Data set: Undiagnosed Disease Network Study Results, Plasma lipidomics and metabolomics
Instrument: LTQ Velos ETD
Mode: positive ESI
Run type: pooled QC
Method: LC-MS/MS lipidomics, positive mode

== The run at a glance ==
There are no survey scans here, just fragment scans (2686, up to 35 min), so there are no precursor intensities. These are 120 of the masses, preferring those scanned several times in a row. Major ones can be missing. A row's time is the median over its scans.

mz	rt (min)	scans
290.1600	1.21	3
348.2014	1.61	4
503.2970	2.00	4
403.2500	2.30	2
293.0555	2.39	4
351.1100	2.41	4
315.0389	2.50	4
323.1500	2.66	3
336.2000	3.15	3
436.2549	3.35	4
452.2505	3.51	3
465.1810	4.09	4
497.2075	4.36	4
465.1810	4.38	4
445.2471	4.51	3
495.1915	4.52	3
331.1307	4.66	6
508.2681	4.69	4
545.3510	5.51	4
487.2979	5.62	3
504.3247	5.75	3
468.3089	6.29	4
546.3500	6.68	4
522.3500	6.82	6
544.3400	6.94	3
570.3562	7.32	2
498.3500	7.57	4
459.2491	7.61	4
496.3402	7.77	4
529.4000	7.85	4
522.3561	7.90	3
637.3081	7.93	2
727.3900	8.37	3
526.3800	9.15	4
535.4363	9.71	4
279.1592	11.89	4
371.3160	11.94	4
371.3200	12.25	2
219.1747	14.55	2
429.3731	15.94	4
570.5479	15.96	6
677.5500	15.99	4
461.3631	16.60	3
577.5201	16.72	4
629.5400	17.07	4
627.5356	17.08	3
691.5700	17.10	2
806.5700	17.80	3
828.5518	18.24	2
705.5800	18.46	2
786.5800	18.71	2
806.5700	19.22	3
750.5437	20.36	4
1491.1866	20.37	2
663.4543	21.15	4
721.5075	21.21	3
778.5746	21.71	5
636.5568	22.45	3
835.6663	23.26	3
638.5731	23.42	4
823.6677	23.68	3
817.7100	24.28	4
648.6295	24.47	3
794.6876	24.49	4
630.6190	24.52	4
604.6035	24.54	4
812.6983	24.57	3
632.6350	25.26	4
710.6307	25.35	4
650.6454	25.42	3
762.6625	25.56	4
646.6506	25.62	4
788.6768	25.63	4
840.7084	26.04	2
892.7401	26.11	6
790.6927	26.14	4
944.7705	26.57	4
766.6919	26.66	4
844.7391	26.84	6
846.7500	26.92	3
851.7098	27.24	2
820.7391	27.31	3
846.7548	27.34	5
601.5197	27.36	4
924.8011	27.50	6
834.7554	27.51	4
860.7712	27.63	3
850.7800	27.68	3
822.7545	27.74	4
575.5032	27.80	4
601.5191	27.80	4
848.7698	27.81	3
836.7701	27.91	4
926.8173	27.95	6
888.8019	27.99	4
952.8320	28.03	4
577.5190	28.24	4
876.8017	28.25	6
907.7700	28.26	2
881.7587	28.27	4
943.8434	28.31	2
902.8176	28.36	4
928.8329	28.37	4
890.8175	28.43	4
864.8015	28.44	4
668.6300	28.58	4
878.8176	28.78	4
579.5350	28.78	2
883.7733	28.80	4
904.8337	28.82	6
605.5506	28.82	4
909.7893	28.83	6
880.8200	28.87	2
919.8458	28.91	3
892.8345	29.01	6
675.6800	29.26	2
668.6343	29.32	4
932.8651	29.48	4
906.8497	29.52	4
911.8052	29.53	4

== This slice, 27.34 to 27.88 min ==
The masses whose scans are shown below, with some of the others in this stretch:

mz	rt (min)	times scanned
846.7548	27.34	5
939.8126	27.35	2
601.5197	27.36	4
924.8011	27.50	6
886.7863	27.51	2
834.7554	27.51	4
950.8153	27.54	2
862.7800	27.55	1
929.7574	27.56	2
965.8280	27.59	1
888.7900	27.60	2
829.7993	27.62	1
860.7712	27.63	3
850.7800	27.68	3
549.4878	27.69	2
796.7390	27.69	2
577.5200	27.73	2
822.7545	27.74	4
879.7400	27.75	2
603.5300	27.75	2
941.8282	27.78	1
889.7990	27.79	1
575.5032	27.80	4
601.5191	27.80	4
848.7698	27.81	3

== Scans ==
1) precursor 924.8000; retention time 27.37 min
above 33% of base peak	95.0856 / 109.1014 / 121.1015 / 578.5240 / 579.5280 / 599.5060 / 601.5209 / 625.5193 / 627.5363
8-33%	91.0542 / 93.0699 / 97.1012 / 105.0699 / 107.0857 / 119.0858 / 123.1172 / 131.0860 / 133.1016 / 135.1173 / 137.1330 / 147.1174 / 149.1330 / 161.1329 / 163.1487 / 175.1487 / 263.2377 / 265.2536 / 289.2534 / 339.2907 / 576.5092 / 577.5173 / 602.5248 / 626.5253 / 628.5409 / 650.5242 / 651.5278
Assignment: Level 3: TG 56:6 | C59H102O6 | [M+NH4]+.
Peak assignments:
- m/z 627.5363 C41H71O4+
- m/z 625.5193 C41H69O4+
- m/z 601.5209 C39H69O4+
- m/z 599.5060 C39H67O4+
- m/z 577.5173 C37H69O4+
- m/z 339.2907 C21H39O3+
- m/z 289.2534 C20H33O+
- m/z 265.2536 C18H33O+
- m/z 263.2377 C18H31O+
- m/z 175.1487 C13H19+
- m/z 163.1487 C12H19+
- m/z 161.1329 C12H17+
- m/z 149.1330 C11H17+
- m/z 147.1174 C11H15+
- m/z 137.1330 C10H17+
- m/z 135.1173 C10H15+
- m/z 133.1016 C10H13+
- m/z 131.0860 C10H11+
- m/z 123.1172 C9H15+
- m/z 121.1015 C9H13+
- m/z 119.0858 C9H11+
- m/z 109.1014 C8H13+
- m/z 107.0857 C8H11+
- m/z 105.0699 C8H9+
- m/z 97.1012 C7H13+
- m/z 95.0856 C7H11+
- m/z 93.0699 C7H9+
- m/z 91.0542 C7H7+

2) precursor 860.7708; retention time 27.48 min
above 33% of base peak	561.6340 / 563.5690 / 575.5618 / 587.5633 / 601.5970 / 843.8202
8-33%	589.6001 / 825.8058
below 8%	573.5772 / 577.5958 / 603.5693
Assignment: Ion formula probably C54H102NO6+. A better scan would help confirm this.

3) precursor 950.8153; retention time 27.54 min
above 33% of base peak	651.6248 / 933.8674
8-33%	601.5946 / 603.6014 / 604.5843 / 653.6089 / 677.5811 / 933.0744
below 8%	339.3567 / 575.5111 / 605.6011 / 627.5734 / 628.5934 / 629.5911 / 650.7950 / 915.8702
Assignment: Ion formula C61H108NO6+; adduct and structure open. A better scan would help confirm this. Some main peaks are unassigned, so the spectrum may be mixed.

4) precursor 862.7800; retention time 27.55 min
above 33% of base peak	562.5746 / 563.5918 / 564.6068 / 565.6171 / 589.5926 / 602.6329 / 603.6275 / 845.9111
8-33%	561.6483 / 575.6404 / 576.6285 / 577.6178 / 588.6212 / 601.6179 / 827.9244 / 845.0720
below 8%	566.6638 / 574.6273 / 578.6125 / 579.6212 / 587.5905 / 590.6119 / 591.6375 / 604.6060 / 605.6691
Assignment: Ion formula probably C54H102NO6+. The selected precursor is its M+2 isotope peak.

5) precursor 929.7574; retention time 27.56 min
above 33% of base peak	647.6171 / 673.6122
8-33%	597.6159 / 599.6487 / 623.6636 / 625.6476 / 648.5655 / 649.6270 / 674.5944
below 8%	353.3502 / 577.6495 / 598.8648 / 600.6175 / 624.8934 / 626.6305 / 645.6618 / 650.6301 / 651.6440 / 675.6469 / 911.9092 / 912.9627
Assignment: Comes out with scan 1, and together they fit one molecule, C59H102O6, as [M+NH4]+ there and [M+Na]+ here. That would make the ion C59H102NaO6+.
Peak assignments:
- m/z 647.6171 C46H79O+
- m/z 625.6476 C41H85O3+

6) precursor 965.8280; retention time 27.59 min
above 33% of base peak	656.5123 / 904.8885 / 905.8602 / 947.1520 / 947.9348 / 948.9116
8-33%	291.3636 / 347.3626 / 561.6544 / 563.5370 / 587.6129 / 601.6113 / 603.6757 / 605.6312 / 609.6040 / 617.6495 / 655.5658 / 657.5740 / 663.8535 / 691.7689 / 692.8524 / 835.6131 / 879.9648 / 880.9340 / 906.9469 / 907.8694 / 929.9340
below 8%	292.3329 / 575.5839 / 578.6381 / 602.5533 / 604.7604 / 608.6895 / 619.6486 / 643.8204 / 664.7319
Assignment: Ion formula probably C61H109N2O6+. Another ion of the same compound would help confirm this.

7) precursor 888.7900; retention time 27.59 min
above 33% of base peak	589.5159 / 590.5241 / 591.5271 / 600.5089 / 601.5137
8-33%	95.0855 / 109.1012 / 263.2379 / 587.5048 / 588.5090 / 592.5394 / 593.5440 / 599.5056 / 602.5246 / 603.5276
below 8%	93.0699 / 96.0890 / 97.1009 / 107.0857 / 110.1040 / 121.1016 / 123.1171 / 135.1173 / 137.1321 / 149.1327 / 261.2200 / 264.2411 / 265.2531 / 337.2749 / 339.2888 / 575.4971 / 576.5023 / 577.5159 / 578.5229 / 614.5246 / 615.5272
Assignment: Ion formula probably C56H104NO6+. The selected precursor is its M+2 isotope peak.

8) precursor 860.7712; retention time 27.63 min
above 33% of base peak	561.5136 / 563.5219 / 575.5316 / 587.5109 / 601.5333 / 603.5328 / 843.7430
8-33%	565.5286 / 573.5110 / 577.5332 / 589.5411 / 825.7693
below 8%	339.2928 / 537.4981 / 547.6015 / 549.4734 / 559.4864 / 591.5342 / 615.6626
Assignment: Ion formula C54H102NO6+; adduct and structure open.

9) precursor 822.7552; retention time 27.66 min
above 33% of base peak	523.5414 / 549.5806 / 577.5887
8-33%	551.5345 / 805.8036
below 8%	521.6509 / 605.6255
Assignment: Ion formula C51H100NO6+; adduct and structure open. A better scan would help confirm this.

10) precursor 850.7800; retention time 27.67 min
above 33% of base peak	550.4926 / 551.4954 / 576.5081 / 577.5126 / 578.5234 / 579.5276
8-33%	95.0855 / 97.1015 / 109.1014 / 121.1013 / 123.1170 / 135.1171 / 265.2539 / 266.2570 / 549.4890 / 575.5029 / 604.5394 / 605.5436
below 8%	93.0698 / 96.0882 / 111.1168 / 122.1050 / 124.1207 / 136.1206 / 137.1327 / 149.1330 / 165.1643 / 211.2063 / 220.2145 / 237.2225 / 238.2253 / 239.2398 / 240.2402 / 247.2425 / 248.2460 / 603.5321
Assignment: Ion formula probably C53H102NO6+. The selected precursor is its M+2 isotope peak.

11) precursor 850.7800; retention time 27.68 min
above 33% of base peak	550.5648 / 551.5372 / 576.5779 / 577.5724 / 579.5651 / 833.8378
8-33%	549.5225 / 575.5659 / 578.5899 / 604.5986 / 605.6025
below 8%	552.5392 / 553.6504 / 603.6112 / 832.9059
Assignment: Ion formula probably C53H102NO6+. The selected precursor is its M+2 isotope peak.

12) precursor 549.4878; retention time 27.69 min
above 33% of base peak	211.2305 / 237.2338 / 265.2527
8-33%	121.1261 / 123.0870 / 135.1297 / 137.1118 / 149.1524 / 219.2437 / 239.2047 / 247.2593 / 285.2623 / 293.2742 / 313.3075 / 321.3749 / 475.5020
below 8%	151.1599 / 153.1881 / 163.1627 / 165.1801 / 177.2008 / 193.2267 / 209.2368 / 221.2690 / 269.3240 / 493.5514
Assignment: Ion formula probably C35H65O4+.

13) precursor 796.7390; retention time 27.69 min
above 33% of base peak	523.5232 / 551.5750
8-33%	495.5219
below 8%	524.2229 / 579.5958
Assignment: Ion formula C49H98NO6+; adduct and structure open. A better scan would help confirm this. Some main peaks are unassigned, so the spectrum may be mixed.

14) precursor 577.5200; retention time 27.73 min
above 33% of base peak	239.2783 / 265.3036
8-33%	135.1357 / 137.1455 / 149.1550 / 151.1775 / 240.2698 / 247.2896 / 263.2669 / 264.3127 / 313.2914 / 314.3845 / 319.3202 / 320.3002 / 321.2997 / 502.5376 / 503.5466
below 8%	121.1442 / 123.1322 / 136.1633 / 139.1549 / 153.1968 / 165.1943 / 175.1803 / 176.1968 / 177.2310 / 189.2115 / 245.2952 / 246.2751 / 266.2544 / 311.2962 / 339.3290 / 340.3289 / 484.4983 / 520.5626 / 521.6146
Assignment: Ion formula C37H69O4+; adduct and structure open. A better scan would help confirm this.

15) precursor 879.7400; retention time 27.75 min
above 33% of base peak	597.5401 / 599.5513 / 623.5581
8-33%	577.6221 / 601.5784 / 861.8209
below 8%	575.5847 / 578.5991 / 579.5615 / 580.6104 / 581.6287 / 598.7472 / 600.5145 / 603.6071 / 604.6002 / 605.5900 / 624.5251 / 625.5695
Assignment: C55H100NaO6+; most likely C55H100O6 as [M+Na]+. No structure assigned. A better scan would help confirm this.
Peak assignments:
- m/z 623.5581 C37H76NaO5+
- m/z 605.5900 C40H77O3+
- m/z 601.5784 C37H77O5+

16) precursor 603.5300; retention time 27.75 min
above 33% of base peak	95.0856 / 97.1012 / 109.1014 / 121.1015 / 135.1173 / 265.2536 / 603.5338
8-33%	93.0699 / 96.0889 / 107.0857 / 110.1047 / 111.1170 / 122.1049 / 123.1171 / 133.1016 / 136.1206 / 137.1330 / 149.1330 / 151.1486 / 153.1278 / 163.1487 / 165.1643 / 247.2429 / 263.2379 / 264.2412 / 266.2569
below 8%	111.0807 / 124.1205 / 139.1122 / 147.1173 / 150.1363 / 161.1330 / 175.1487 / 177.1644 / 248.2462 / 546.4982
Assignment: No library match. Tentative formulas, best first: C34H71N2O6+, score 0.48. Fragments with one fitting formula: 165.1643 C12H21+, 163.1487 C12H19+, 161.1330 C12H17+, 153.1278 C10H17O+, 151.1486 C11H19+, 149.1330 C11H17+, 147.1173 C11H15+, 139.1122 C9H15O+, 137.1330 C10H17+, 135.1173 C10H15+, 133.1016 C10H13+, 123.1171 C9H15+, 121.1015 C9H13+, 111.1170 C8H15+, 111.0807 C7H11O+, 109.1014 C8H13+, 107.0857 C8H11+, 97.1012 C7H13+, 95.0856 C7H11+, 93.0699 C7H9+.

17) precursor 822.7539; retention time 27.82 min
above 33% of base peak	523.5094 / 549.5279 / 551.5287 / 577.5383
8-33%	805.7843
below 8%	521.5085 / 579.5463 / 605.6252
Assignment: Ion formula probably C51H100NO6+. A better scan would help confirm this.
Peak assignments:
- m/z 549.5279 C36H69O3+
- m/z 523.5094 C34H67O3+

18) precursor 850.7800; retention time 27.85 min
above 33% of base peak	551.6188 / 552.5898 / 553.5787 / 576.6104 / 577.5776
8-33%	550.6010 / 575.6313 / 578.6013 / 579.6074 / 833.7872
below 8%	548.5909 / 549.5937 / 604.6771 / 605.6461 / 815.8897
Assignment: Ion formula probably C53H102NO6+. The selected precursor is its M+2 isotope peak.

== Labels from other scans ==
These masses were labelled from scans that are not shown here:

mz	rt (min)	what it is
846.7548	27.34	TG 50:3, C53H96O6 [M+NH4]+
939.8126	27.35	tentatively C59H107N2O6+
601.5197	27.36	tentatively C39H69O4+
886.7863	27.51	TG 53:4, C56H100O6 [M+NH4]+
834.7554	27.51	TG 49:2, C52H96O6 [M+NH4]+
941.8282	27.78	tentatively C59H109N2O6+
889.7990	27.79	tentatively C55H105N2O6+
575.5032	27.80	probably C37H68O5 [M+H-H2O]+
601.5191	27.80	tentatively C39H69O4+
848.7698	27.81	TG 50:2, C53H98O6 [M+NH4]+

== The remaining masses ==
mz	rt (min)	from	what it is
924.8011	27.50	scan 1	TG 56:6, C59H102O6 [M+NH4]+
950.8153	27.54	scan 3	probably C61H108NO6+ (the spectrum may be mixed)
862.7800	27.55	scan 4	perhaps an isotope peak of C54H102NO6+
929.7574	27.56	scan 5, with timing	probably [M+Na]+ of the molecule that gives 924.8011 (TG 56:6)
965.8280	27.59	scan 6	tentatively C61H109N2O6+
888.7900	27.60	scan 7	perhaps an isotope peak of C56H104NO6+
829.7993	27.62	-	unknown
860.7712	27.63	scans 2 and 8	tentatively C54H102NO6+
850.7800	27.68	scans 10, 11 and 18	perhaps an isotope peak of C53H102NO6+
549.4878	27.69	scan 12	tentatively C35H65O4+
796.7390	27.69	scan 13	probably C49H98NO6+ (the spectrum may be mixed)
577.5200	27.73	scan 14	probably C37H69O4+
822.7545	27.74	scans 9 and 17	probably C51H100NO6+
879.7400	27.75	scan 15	probably C55H100O6 [M+Na]+
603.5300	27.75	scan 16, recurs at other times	unknown (perhaps background, or a peak's tail)

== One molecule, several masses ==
- At 27.50 min, 2 masses probably come from one molecule, TG 56:6 (C59H102O6): 924.8011 [M+NH4]+ and 929.7574 [M+Na]+.